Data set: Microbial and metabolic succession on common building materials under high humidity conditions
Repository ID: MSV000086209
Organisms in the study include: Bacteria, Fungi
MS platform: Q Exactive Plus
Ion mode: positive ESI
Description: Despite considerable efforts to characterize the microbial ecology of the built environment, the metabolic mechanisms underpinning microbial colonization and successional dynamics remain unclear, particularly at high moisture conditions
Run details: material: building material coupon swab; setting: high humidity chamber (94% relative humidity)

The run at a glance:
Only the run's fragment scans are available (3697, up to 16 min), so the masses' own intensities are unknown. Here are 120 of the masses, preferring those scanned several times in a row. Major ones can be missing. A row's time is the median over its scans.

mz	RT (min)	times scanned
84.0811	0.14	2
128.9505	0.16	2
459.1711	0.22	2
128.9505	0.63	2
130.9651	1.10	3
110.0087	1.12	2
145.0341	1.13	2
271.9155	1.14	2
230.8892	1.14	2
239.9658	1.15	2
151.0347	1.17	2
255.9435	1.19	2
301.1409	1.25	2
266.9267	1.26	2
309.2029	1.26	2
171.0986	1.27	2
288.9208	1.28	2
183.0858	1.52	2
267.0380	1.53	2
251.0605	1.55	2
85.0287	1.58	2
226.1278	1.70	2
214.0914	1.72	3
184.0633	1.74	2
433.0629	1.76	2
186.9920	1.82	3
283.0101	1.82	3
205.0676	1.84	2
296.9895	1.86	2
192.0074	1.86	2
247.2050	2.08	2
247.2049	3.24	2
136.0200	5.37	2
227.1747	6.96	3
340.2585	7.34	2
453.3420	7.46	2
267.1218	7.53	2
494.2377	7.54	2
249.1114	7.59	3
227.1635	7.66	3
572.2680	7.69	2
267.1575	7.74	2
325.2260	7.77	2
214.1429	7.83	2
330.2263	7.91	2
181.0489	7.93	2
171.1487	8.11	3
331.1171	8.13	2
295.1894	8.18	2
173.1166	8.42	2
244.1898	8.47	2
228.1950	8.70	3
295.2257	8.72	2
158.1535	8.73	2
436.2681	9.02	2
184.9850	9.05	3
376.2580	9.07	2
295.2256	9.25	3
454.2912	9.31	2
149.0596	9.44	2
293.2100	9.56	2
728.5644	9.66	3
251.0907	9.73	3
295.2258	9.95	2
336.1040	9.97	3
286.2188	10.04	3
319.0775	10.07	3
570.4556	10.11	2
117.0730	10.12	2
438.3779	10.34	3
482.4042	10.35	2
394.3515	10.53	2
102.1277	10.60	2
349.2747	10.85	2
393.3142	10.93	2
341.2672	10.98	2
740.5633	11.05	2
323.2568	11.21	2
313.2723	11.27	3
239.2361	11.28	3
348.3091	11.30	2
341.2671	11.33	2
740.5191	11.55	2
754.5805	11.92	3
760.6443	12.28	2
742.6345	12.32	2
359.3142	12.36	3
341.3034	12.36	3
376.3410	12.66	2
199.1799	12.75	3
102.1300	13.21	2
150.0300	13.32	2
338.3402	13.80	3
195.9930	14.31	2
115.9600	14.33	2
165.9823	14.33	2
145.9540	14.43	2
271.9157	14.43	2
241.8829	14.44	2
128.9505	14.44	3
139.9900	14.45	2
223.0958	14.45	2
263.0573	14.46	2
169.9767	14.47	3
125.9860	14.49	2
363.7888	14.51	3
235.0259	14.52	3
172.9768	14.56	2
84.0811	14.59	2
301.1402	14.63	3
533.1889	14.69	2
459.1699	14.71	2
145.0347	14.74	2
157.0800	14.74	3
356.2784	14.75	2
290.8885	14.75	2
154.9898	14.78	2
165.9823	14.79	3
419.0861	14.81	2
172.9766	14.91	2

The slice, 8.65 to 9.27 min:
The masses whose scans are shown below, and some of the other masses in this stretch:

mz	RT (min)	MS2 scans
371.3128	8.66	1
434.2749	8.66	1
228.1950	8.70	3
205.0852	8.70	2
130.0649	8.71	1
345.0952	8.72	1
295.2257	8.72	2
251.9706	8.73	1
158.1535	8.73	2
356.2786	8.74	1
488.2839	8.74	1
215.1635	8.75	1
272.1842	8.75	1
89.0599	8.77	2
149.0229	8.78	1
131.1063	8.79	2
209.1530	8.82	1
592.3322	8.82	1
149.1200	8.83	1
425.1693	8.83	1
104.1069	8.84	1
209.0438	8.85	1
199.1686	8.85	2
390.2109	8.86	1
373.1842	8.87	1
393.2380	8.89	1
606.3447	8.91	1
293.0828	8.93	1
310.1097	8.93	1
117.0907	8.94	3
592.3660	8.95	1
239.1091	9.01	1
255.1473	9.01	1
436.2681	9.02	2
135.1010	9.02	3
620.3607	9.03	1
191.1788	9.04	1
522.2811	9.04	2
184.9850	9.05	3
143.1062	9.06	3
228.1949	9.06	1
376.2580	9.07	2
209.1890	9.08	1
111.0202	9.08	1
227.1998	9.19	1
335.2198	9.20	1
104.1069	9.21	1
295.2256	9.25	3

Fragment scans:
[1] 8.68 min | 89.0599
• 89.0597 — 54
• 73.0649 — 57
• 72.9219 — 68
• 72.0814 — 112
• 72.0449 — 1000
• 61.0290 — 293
Composition C4H9O2+; not identified further. A better scan would help confirm this. Some main peaks are unassigned, so the spectrum may be mixed.

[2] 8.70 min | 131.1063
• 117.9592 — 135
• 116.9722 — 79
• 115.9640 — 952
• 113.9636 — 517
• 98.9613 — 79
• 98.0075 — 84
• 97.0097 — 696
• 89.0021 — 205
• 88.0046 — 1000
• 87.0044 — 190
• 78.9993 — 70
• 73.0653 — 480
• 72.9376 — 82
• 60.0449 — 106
C7H15O2+; most likely C7H14O2 as [M+H]+. No structure assigned. Some main peaks are unassigned, so the spectrum may be mixed.

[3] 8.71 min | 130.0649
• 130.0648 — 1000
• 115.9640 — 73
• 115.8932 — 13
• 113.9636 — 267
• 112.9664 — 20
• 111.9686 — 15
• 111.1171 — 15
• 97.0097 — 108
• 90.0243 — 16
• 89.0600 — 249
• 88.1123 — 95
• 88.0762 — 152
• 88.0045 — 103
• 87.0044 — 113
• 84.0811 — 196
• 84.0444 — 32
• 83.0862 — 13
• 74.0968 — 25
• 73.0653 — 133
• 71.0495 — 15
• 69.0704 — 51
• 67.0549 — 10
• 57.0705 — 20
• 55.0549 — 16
Best ion formula, uncertain: C9H8N+. This spectrum alone may not be enough to confirm it.

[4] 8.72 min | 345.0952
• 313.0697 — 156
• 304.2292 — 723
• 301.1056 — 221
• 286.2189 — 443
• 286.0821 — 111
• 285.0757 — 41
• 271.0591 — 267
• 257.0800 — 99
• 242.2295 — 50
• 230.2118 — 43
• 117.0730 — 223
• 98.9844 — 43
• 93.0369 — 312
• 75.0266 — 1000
Composition C18H17O7+; not identified further. Some main peaks are unassigned, so the spectrum may be mixed.

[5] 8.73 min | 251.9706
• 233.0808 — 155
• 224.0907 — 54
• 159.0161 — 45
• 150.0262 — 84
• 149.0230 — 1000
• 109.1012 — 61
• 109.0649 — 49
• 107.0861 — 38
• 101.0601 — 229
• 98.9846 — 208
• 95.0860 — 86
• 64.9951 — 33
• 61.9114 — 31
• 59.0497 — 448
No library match. No formula scored well.

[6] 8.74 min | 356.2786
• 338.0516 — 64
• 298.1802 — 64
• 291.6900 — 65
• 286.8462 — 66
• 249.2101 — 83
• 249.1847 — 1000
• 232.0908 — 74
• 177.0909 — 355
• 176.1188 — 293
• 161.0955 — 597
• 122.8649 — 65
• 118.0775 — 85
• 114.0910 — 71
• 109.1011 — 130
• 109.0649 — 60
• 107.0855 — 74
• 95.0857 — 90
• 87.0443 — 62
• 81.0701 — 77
Assigned product ions: 177.0909 C11H13O2+, 161.0955 C11H13O+. C20H38NO4+; most likely C20H34O4 as [M+NH4]+. No structure assigned.
Ranked candidates for C20H34O4 [M+NH4]+: 1,4-bis(2-tert-butylperoxypropan-2-yl)benzene, CC(C)(C)OOC(C)(C)c1ccc(C(C)(C)OOC(C)(C)C)cc1 0.33; not listed 0.67

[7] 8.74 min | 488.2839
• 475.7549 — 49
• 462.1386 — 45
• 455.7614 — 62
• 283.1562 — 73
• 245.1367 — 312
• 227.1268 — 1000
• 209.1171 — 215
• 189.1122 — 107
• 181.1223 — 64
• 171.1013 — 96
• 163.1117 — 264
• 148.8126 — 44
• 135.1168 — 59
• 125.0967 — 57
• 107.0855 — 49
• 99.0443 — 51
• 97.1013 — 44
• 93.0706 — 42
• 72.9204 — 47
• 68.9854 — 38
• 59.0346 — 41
Best ion formula, uncertain: C24H42NO9+.

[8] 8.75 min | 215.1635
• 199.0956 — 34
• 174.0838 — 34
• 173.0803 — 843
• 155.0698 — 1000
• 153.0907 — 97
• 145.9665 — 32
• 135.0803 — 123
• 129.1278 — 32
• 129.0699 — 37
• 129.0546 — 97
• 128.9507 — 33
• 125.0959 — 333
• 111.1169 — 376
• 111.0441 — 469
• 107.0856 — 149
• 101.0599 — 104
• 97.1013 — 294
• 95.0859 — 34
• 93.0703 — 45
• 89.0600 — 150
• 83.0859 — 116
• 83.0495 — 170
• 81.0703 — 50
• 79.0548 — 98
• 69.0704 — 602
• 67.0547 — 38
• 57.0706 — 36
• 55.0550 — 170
Best ion formula, uncertain: C12H23O3+.

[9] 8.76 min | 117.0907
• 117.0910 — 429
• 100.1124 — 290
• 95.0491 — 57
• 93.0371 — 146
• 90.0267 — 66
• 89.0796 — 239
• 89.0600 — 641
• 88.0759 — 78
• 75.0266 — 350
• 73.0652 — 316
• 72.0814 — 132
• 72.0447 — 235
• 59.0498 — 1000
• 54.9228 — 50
Best ion formula, uncertain: C6H13O2+. Possibly formed in the source.

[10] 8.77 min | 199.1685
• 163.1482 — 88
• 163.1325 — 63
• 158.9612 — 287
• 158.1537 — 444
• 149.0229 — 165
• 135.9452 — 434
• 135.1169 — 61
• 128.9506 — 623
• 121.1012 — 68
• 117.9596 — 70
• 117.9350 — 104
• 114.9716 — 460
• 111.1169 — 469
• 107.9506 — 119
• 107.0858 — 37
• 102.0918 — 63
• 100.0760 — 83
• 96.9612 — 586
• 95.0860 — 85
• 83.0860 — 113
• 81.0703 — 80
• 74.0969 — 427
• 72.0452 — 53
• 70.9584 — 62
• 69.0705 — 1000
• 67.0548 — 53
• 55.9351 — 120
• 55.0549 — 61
C12H23O2+; most likely C12H22O2 as [M+H]+. No structure assigned. Some main peaks are unassigned, so the spectrum may be mixed.

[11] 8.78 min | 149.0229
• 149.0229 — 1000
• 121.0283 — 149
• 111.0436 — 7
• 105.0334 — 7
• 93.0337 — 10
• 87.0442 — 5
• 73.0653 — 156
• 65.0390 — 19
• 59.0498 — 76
Assigned ions: 121.0283 C7H5O2+, 105.0334 C7H5O+, 93.0337 C6H5O+, 65.0390 C5H5+. Composition C8H5O3+; not identified further. Possibly formed in the source.

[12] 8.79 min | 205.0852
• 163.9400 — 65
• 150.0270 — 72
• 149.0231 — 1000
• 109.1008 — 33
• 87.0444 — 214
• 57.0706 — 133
Tentatively Monobutyl phthalate, CCCCOC(=O)c1ccccc1C(=O)O (C12H14O4, [M+H-H2O]+).
Ranked candidates for C12H14O4 [M+H-H2O]+: Monobutyl phthalate, CCCCOC(=O)c1ccccc1C(=O)O 0.65; not listed 0.35

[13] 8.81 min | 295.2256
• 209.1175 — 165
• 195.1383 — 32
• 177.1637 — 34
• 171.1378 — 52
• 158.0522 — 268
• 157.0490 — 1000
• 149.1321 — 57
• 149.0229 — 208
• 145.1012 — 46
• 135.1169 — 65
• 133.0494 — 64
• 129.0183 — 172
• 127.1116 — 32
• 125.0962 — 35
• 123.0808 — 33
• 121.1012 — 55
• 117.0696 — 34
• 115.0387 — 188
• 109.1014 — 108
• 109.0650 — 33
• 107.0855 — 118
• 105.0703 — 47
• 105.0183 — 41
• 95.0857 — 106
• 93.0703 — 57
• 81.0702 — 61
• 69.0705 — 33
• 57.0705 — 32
Composition C18H31O3+; not identified further. Some main peaks are unassigned, so the spectrum may be mixed.

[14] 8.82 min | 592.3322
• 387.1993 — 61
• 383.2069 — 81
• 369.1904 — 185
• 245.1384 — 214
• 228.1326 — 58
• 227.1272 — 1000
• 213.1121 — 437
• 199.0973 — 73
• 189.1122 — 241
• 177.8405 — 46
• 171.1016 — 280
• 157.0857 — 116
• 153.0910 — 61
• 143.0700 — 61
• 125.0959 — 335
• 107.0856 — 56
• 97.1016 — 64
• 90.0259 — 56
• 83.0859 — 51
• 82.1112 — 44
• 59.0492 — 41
Peaks explained: 245.1384 C12H21O5+, 227.1272 C12H19O4+, 213.1121 C11H17O4+, 189.1122 C9H17O4+, 171.1016 C9H15O3+, 125.0959 C8H13O+. Best ion formula, uncertain: C28H50NO12+.

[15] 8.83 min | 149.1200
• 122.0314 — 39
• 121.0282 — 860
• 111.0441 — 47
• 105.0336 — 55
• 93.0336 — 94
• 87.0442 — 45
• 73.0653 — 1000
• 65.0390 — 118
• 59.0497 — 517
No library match. No formula scored well.

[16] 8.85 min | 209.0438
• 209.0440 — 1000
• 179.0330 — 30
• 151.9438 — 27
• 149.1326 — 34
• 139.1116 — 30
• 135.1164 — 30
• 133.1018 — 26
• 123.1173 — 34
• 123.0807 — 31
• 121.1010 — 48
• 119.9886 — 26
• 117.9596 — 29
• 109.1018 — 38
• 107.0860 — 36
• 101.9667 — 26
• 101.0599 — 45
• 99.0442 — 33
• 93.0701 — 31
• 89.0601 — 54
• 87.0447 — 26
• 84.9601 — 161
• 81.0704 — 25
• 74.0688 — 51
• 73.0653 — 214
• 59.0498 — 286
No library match. No formula scored well. Losses from the precursor: CH2O to 179.0330. Low-mass fragments fit 101.0599 C5H9O2+, 99.0442 C5H7O2+, 89.0601 C4H9O2+, 73.0653 C4H9O+, 59.0498 C3H7O+. Possible markers: 89.0601 (polyethylene glycol unit).

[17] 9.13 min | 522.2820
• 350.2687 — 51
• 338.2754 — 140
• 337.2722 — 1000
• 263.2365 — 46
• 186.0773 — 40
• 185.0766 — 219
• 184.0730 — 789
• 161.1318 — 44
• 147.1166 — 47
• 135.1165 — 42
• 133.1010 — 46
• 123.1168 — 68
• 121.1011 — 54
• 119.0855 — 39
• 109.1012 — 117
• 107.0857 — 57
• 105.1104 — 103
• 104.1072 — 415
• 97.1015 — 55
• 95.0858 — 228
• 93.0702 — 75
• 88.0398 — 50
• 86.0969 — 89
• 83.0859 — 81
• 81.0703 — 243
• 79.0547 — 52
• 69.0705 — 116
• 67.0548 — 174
A weak lead: LPS 18:2, C24H44NO9P, [M+H]+.

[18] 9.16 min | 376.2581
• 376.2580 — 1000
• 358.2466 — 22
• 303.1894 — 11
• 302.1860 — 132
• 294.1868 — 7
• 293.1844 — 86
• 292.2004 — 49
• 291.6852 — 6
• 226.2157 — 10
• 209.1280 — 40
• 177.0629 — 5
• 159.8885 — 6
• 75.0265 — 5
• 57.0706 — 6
Peaks explained: 302.1860 C17H24N3O2+, 226.2157 C14H28NO+, 209.1280 C11H17N2O2+, 57.0706 C4H9+. Likely CC(C)(C)C(=O)Nc1cc(NC(=O)C(C)(C)C)cc(NC(=O)C(C)(C)C)c1 (C21H33N3O3, [M+H]+). Class: Benzene and substituted derivatives.
Ranked candidates for C21H33N3O3 [M+H]+: CC(C)(C)C(=O)Nc1cc(NC(=O)C(C)(C)C)cc(NC(=O)C(C)(C)C)c1 0.76; not listed 0.24

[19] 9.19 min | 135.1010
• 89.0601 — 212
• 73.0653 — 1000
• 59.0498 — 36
Likely 2-(2-Ethoxyethoxy)ethanol, CCOCCOCCO (C6H14O3, [M+H]+). Class: Organooxygen compounds.
Ranked candidates for C6H14O3 [M+H]+: 2-(2-Ethoxyethoxy)ethanol, CCOCCOCCO 0.80; not listed 0.20

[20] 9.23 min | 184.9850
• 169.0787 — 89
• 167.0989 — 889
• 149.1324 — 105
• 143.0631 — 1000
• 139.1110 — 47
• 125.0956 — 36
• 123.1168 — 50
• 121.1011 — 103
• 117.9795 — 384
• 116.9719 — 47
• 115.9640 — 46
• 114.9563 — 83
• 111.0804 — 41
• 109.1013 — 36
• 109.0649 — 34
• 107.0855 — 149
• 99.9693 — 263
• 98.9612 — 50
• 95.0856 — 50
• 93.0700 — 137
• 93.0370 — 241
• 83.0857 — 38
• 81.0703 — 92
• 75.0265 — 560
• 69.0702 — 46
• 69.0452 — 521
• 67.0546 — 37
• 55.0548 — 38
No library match. No formula scored well.

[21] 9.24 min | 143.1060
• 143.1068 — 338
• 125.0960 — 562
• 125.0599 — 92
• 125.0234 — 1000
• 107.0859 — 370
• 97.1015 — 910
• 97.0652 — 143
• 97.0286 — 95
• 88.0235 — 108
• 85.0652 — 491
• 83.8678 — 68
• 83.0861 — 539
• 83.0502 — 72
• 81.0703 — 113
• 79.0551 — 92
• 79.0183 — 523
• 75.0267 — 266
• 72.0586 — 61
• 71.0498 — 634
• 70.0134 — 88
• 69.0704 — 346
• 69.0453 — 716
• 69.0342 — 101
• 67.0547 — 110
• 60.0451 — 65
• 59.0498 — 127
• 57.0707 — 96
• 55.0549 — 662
C8H15O2+; most likely C8H14O2 as [M+H]+. No structure assigned.
Ranked candidates for C8H14O2 [M+H]+: Cyclohexyl acetate, CC(=O)OC1CCCCC1 0.24; hex-2-enyl acetate, CCCC=CCOC(C)=O 0.08; Cyclohexylacetic acid, O=C(O)CC1CCCCC1 0.07; CCCC1CCCC(=O)O1 0.05; gamma-Octanolactone, CCCCC1CCC(=O)O1 0.04; not listed 0.52

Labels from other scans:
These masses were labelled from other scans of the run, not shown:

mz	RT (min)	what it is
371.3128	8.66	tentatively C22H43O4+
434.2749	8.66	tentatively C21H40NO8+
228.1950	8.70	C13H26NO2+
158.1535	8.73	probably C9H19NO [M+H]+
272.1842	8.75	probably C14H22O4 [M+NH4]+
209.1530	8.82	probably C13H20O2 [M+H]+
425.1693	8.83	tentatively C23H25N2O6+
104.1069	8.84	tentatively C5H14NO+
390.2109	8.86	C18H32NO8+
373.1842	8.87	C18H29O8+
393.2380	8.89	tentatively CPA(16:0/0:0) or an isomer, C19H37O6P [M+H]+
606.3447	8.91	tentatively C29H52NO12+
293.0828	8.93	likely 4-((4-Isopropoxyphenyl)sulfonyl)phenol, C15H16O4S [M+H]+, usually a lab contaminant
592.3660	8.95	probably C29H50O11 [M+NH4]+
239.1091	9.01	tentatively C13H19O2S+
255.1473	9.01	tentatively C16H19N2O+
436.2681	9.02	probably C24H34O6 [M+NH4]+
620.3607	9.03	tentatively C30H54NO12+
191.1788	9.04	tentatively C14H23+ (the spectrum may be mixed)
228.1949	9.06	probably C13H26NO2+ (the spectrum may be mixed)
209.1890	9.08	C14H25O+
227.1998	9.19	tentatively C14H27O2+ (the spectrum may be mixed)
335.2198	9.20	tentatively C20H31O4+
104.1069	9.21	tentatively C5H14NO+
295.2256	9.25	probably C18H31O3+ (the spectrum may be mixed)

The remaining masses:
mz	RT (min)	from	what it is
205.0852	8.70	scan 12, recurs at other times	tentatively Monobutyl phthalate, C12H14O4 [M+H-H2O]+, usually a lab contaminant (perhaps background, or a peak's tail)
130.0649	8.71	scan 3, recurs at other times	tentatively C9H8N+ (perhaps background, or a peak's tail)
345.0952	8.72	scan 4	probably C18H17O7+ (the spectrum may be mixed)
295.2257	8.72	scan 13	probably C18H31O3+ (the spectrum may be mixed)
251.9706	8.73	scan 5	unknown
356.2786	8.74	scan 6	probably C20H34O4 [M+NH4]+
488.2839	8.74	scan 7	tentatively C24H42NO9+
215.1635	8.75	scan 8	tentatively C12H23O3+
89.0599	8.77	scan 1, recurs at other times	probably C4H9O2+ (the spectrum may be mixed) (perhaps background, or a peak's tail)
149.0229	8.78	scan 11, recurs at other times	probably C8H5O3+ (perhaps background, or a peak's tail)
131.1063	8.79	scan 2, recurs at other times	probably C7H14O2 [M+H]+ (the spectrum may be mixed) (perhaps background, or a peak's tail)
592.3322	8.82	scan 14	tentatively C28H50NO12+
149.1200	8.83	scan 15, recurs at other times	unknown (perhaps background, or a peak's tail)
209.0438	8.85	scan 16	unknown
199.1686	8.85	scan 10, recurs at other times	probably C12H22O2 [M+H]+ (the spectrum may be mixed) (perhaps background, or a peak's tail)
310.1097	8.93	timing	probably [M+NH4]+ of the molecule that gives 293.0828 (likely 4-((4-Isopropoxyphenyl)sulfonyl)phenol), usually a lab contaminant
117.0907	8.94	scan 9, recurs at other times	tentatively C6H13O2+ (perhaps background, or a peak's tail)
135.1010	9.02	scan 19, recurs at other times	likely 2-(2-Ethoxyethoxy)ethanol, C6H14O3 [M+H]+, usually a lab contaminant (perhaps background, or a peak's tail)
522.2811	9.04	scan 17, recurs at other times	tentatively LPS 18:2, C24H44NO9P [M+H]+ (perhaps background, or a peak's tail)
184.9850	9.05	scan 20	unknown
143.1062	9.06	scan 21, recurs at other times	probably C8H14O2 [M+H]+ (perhaps background, or a peak's tail)
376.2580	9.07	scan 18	likely CC(C)(C)C(=O)Nc1cc(NC(=O)C(C)(C)C)cc(NC(=O)C(C)(C)C)c1, C21H33N3O3 [M+H]+, usually a lab contaminant
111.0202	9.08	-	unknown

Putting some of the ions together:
- At 8.93 min, 2 masses probably come from one molecule, likely 4-((4-Isopropoxyphenyl)sulfonyl)phenol (C15H16O4S), usually a lab contaminant: 293.0828 [M+H]+ and 310.1097 [M+NH4]+.